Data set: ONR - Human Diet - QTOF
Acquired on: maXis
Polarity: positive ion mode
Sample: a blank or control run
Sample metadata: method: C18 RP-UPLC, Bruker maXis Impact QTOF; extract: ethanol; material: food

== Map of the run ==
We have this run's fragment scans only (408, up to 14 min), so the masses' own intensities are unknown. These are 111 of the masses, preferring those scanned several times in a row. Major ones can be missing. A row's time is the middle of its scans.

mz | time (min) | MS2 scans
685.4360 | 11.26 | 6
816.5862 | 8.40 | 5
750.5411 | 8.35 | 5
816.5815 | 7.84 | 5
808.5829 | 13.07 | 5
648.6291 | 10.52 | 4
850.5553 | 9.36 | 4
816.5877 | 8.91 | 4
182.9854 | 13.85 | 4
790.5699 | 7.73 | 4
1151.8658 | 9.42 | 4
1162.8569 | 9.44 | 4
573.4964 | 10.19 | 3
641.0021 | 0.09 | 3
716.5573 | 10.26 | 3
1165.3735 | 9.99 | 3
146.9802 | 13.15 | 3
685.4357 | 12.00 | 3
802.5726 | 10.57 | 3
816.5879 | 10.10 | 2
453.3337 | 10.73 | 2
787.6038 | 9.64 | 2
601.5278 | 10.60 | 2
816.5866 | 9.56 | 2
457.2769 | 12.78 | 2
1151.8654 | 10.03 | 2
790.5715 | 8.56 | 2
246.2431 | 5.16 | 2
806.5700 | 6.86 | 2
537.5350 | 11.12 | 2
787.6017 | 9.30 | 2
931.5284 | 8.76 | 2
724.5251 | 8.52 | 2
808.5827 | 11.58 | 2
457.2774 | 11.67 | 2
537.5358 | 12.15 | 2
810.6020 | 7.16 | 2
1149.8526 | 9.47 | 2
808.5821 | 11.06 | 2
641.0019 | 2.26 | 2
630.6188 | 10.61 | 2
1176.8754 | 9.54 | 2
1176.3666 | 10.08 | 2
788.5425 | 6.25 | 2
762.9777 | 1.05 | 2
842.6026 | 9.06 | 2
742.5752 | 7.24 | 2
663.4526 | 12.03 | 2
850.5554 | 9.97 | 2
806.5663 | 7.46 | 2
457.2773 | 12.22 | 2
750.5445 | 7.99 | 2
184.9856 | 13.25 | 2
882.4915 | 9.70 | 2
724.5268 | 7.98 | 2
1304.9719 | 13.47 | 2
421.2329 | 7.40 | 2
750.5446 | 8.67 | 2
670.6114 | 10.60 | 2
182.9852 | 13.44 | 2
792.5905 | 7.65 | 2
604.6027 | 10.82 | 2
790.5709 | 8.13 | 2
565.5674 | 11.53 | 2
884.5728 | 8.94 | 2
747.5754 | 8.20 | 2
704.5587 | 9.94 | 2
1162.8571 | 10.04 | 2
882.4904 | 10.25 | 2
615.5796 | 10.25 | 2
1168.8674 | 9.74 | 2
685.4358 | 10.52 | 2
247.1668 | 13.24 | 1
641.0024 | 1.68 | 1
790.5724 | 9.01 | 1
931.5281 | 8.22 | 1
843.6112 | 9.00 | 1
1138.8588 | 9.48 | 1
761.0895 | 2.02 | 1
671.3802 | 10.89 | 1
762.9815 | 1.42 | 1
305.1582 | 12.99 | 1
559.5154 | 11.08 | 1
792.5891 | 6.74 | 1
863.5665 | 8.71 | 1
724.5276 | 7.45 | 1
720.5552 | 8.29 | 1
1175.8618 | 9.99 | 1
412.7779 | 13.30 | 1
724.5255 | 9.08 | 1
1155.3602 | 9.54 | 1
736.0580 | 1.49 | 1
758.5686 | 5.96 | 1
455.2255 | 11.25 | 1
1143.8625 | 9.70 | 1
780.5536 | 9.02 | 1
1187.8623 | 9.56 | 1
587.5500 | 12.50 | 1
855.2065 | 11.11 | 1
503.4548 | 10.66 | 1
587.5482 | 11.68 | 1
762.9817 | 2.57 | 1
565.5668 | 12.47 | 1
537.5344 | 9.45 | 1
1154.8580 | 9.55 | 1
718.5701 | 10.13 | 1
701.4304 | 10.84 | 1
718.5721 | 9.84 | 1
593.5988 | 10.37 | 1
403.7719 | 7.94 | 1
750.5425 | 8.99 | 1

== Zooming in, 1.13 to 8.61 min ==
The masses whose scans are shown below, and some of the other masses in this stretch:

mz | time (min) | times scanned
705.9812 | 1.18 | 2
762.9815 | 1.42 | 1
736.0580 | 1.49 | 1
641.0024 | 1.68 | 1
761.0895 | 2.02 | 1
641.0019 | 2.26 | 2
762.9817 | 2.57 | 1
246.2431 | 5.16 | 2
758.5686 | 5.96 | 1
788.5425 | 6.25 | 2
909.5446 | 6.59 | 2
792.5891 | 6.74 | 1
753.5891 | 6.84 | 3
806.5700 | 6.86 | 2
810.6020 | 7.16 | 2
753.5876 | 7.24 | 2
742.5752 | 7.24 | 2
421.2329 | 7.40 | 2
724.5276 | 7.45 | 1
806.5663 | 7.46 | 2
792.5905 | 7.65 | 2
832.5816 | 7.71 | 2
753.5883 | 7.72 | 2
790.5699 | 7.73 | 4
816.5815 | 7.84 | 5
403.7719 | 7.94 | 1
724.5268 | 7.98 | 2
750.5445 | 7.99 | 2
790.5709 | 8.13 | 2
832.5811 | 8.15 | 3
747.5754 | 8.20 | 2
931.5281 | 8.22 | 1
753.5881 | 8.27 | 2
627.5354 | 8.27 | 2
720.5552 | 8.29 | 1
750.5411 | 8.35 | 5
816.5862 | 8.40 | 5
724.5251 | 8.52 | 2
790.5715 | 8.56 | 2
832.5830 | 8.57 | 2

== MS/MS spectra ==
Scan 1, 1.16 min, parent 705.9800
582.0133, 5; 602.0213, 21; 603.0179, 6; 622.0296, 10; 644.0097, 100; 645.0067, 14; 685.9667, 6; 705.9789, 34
C19H22FKNO20S2+ fits the precursor's mass; [M+K]+ of C19H22FNO20S2. Structure not assigned.
Peaks: 602.0213 C17H22FKNO17S+ | 622.0296 C19H21KNO20+ loss of HFS2 | 644.0097 C19H22FKO19S+• | 645.0067 C18H21FKNO19S+• | 705.9789 C19H22FKNO20S2+ precursor

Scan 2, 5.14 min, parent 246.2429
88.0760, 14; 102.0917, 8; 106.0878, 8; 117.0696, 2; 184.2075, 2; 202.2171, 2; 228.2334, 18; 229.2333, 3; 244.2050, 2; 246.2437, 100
The ion is C14H32NO2+.

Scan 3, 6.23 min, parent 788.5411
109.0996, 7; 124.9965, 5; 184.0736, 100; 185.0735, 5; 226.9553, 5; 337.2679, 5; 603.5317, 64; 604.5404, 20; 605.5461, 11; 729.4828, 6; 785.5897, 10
phosphatidylserine; PS 36:2; C42H78NO10P; [M+H]+.
Peaks: 604.5404 C39H72O4+•

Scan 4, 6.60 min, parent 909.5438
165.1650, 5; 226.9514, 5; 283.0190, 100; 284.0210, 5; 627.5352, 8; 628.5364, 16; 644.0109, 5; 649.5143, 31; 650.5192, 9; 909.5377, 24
Ion C47H83NaO13P+, likely [M+Na]+ of C47H83O13P; structure open. (p = 0.84). Likely class: Glycerophospholipids.
Peaks: 283.0190 C6H13NaO9P+ | 909.5377 C47H83NaO13P+ precursor

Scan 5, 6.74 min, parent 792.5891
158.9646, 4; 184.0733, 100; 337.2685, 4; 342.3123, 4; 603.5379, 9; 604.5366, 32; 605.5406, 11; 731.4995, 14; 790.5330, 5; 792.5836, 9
Lipid: PC O-38:6 (C46H82NO7P, [M+H]+).

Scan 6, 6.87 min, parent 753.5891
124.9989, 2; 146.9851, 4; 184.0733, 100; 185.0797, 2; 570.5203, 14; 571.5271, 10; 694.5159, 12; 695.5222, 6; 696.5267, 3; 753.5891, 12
Best ion formula, uncertain: C41H83N2NaO6P+. (p = 0.81). Likely class: Sphingolipids.
Peaks: 570.5203 C36H69NNaO2+ | 694.5159 C38H74NNaO6P+ loss of C3H9N | 753.5891 C41H83N2NaO6P+ precursor

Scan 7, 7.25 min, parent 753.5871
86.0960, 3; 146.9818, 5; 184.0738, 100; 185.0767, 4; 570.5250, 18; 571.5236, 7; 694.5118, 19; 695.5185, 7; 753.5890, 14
Best ion formula, uncertain: C41H83N2NaO6P+. (p = 0.81). Likely class: Sphingolipids.
Peaks: 146.9818 C2H5NaO4P+ | 570.5250 C38H68NO2+ | 753.5890 C41H83N2NaO6P+ precursor

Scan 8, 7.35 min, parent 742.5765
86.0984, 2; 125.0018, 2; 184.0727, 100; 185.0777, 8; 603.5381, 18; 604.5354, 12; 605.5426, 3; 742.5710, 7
Level 3: PC O-34:3 | C42H80NO7P | [M+H]+.

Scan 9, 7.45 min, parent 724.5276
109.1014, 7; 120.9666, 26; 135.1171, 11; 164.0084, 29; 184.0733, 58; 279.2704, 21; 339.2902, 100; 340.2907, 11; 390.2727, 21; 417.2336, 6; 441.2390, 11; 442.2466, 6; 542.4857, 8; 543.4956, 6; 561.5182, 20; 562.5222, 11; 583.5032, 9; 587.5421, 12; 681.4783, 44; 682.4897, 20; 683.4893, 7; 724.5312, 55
Level 4: C41H75NO7P+.
Peaks: 109.1014 C8H13+ | 135.1171 C10H15+ | 339.2902 C21H39O3+ | 441.2390 C23H38O6P+ | 587.5421 C39H71O3+ | 724.5312 C41H75NO7P+ precursor

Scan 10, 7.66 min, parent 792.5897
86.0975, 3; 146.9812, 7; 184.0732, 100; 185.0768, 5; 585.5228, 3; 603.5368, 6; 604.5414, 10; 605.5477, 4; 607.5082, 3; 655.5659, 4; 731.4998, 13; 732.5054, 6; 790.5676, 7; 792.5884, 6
Ion C46H83NO7P+, likely [M+H]+ of C46H82NO7P; structure open. (p = 0.79). Likely class: Glycerophospholipids.
Peaks: 603.5368 C39H71O4+ | 604.5414 C35H75NO4P+ | 792.5884 C46H83NO7P+ precursor

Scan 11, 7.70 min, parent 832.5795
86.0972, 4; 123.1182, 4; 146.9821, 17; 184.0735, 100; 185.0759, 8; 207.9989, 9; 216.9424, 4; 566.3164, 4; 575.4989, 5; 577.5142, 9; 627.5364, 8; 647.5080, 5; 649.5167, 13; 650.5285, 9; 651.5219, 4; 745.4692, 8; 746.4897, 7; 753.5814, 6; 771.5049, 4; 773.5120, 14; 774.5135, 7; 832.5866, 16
Best ion formula, uncertain: C46H84NNaO8P+. (p = 0.61). Likely class: Glycerophospholipids.
Peaks: 146.9821 C2H5NaO4P+ | 207.9989 C3H8NNaO6P+ | 575.4989 C35H68NaO4+ | 627.5364 C41H71O4+ | 753.5814 C44H82O7P+ loss of C2H2NNaO | 773.5120 C43H75NaO8P+ loss of C3H9N | 832.5866 C46H84NNaO8P+ precursor

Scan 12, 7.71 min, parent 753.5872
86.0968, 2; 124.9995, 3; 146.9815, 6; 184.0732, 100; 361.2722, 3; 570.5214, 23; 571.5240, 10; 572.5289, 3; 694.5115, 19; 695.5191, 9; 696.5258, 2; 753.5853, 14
Best ion formula, uncertain: C41H83N2NaO6P+. (p = 0.81). Likely class: Sphingolipids.
Peaks: 146.9815 C2H5NaO4P+ | 570.5214 C36H69NNaO2+ | 753.5853 C41H83N2NaO6P+ precursor

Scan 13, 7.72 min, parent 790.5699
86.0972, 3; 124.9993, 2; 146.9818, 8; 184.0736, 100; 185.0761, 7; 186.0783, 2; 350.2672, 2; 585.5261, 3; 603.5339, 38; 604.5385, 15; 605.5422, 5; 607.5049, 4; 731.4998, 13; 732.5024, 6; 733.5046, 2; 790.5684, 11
Best ion formula, uncertain: C44H82NNaO7P+. A better scan would help confirm this. (p = 0.66).
Peaks: 146.9818 C2H5NaO4P+ | 731.4998 C41H73NaO7P+ loss of C3H9N | 790.5684 C44H82NNaO7P+ precursor

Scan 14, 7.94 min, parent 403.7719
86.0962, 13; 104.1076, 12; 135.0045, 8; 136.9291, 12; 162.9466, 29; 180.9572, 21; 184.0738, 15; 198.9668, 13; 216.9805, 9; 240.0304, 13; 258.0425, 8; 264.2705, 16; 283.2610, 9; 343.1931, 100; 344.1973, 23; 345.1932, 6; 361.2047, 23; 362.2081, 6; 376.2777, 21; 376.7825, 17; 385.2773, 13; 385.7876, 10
No formula scored well. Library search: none.

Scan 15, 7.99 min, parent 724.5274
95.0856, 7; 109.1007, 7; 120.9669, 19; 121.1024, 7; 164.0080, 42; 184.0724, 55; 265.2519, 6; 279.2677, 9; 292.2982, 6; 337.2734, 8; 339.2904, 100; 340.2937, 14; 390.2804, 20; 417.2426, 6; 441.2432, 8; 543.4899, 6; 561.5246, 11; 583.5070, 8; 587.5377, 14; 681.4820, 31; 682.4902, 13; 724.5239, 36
Best ion formula, uncertain: C39H76NNaO7P+. (p = 0.69). Likely class: Glycerophospholipids.
Peaks: 95.0856 C7H11+ | 109.1007 C8H13+ | 164.0080 C2H8NNaO4P+ | 265.2519 C18H33O+ | 279.2677 C19H35O+ | 292.2982 C18H39NNa+ | 337.2734 C21H37O3+ | 339.2904 C21H39O3+ | 390.2804 C27H36NO+ | 561.5246 C37H69O3+ | 583.5070 C37H68NaO3+ | 587.5377 C37H72NaO3+ | 681.4820 C37H71NaO7P+ loss of C2H5N | 724.5239 C39H76NNaO7P+ precursor

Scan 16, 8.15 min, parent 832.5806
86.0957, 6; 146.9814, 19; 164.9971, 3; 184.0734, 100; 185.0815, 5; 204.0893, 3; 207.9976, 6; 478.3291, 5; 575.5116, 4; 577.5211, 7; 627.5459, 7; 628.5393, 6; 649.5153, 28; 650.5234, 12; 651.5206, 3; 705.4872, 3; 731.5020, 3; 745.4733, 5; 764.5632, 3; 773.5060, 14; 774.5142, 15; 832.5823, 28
Best ion formula, uncertain: C46H84NNaO8P+. (p = 0.61). Likely class: Glycerophospholipids.
Peaks: 86.0957 C5H12N+ | 146.9814 C2H5NaO4P+ | 185.0815 C9H13O4+ | 207.9976 C3H8NNaO6P+ | 577.5211 C37H69O4+ | 628.5393 C35H76NNaO4P+ | 650.5234 C37H74NNaO4P+ | 774.5142 C43H76NaO8P+• | 832.5823 C46H84NNaO8P+ precursor

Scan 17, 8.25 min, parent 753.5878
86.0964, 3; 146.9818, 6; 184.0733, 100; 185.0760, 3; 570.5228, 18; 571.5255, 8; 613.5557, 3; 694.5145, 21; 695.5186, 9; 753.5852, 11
Best ion formula, uncertain: C41H83N2NaO6P+. (p = 0.81). Likely class: Sphingolipids.
Peaks: 146.9818 C2H5NaO4P+ | 694.5145 C38H74NNaO6P+ loss of C3H9N | 753.5852 C41H83N2NaO6P+ precursor

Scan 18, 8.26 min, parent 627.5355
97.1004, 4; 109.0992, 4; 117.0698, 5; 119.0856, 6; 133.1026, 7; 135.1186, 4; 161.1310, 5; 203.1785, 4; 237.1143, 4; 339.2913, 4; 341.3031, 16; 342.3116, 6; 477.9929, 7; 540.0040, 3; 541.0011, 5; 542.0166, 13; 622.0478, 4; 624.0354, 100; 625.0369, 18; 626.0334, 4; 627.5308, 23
No formula scored well. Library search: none.

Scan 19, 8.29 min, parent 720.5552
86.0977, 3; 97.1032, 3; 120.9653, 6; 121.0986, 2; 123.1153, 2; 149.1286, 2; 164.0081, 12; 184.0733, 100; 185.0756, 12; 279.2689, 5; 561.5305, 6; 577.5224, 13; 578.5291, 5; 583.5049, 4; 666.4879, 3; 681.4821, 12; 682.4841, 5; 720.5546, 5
PC 31:0, C39H78NO8P, [M+H]+; phosphatidylcholine by its class-specific fragments.
Peaks: 279.2689 C19H35O+ | 578.5291 C33H73NO4P+ | 720.5546 C39H79NO8P+ precursor

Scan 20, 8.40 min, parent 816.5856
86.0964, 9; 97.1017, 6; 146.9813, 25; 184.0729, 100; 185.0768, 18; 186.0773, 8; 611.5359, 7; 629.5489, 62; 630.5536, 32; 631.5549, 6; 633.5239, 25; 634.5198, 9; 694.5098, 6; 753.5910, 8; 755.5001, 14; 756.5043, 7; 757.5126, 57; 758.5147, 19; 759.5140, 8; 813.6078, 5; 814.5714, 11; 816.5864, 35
Best ion formula, uncertain: C46H84NNaO7P+. A better scan would help confirm this. (p = 0.69).
Peaks: 86.0964 C5H12N+ | 97.1017 C7H13+ | 146.9813 C2H5NaO4P+ | 611.5359 C39H72NaO3+ | 757.5126 C43H75NaO7P+ loss of C3H9N | 816.5864 C46H84NNaO7P+ precursor

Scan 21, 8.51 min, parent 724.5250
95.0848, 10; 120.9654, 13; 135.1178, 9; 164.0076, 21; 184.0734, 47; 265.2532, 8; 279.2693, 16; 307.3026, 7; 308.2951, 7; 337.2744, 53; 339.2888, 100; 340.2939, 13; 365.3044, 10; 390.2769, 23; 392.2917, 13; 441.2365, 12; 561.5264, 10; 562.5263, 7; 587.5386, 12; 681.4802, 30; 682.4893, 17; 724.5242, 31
No formula scored well. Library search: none.

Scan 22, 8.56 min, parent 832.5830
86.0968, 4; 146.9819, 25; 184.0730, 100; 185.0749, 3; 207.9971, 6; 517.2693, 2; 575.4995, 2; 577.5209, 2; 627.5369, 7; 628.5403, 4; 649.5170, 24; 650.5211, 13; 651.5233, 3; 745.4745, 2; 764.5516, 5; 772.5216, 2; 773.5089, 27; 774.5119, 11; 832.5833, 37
Best ion formula, uncertain: C46H84NNaO8P+. (p = 0.61). Likely class: Glycerophospholipids.
Peaks: 86.0968 C5H12N+ | 146.9819 C2H5NaO4P+ | 627.5369 C41H71O4+ | 628.5403 C35H76NNaO4P+ | 773.5089 C43H75NaO8P+ loss of C3H9N | 832.5833 C46H84NNaO8P+ precursor

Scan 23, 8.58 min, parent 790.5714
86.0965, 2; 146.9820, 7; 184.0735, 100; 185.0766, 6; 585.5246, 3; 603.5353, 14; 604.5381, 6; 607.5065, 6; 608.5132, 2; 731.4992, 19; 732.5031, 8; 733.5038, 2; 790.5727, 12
Best ion formula, uncertain: C44H82NNaO7P+. (p = 0.74).
Peaks: 146.9820 C2H5NaO4P+ | 603.5353 C39H71O4+ | 731.4992 C41H73NaO7P+ loss of C3H9N | 790.5727 C44H82NNaO7P+ precursor

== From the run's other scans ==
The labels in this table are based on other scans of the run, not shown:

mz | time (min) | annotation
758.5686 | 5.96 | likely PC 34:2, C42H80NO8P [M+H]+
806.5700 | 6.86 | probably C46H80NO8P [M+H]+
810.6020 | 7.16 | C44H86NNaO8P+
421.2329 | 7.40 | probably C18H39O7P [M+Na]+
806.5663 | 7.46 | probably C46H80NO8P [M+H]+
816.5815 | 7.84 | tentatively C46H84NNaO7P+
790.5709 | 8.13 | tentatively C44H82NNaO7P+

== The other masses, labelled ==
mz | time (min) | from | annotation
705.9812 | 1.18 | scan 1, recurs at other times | probably C19H22FNO20S2 [M+K]+ (perhaps background, or a peak's tail)
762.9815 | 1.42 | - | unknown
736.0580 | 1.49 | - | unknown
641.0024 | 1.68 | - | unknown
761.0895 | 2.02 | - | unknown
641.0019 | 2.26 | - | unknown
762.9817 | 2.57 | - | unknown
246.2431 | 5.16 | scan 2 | probably C14H32NO2+
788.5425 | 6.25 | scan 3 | PS 36:2, C42H78NO10P [M+H]+
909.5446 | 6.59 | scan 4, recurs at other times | probably C47H83O13P [M+Na]+ (perhaps background, or a peak's tail)
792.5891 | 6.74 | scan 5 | PC O-38:6, C46H82NO7P [M+H]+
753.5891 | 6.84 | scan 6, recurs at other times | tentatively C41H83N2NaO6P+ (perhaps background, or a peak's tail)
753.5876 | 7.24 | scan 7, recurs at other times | tentatively C41H83N2NaO6P+ (perhaps background, or a peak's tail)
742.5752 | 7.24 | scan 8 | PC O-34:3, C42H80NO7P [M+H]+
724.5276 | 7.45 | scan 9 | C41H75NO7P+
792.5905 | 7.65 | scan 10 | probably C46H82NO7P [M+H]+
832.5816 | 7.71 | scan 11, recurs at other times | tentatively C46H84NNaO8P+ (perhaps background, or a peak's tail)
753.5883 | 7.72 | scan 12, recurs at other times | tentatively C41H83N2NaO6P+ (perhaps background, or a peak's tail)
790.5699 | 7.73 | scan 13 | tentatively C44H82NNaO7P+
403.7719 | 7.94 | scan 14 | unknown
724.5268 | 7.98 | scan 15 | tentatively C39H76NNaO7P+
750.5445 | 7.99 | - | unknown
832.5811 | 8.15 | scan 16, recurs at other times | tentatively C46H84NNaO8P+ (perhaps background, or a peak's tail)
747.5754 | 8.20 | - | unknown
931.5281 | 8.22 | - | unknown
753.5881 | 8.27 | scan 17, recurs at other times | tentatively C41H83N2NaO6P+ (perhaps background, or a peak's tail)
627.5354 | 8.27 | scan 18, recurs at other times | unknown (perhaps background, or a peak's tail)
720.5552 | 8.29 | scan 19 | PC 31:0, C39H78NO8P [M+H]+
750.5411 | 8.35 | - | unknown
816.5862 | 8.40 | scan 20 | tentatively C46H84NNaO7P+
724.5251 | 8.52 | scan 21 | unknown
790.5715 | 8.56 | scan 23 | tentatively C44H82NNaO7P+
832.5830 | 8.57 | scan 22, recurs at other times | tentatively C46H84NNaO8P+ (perhaps background, or a peak's tail)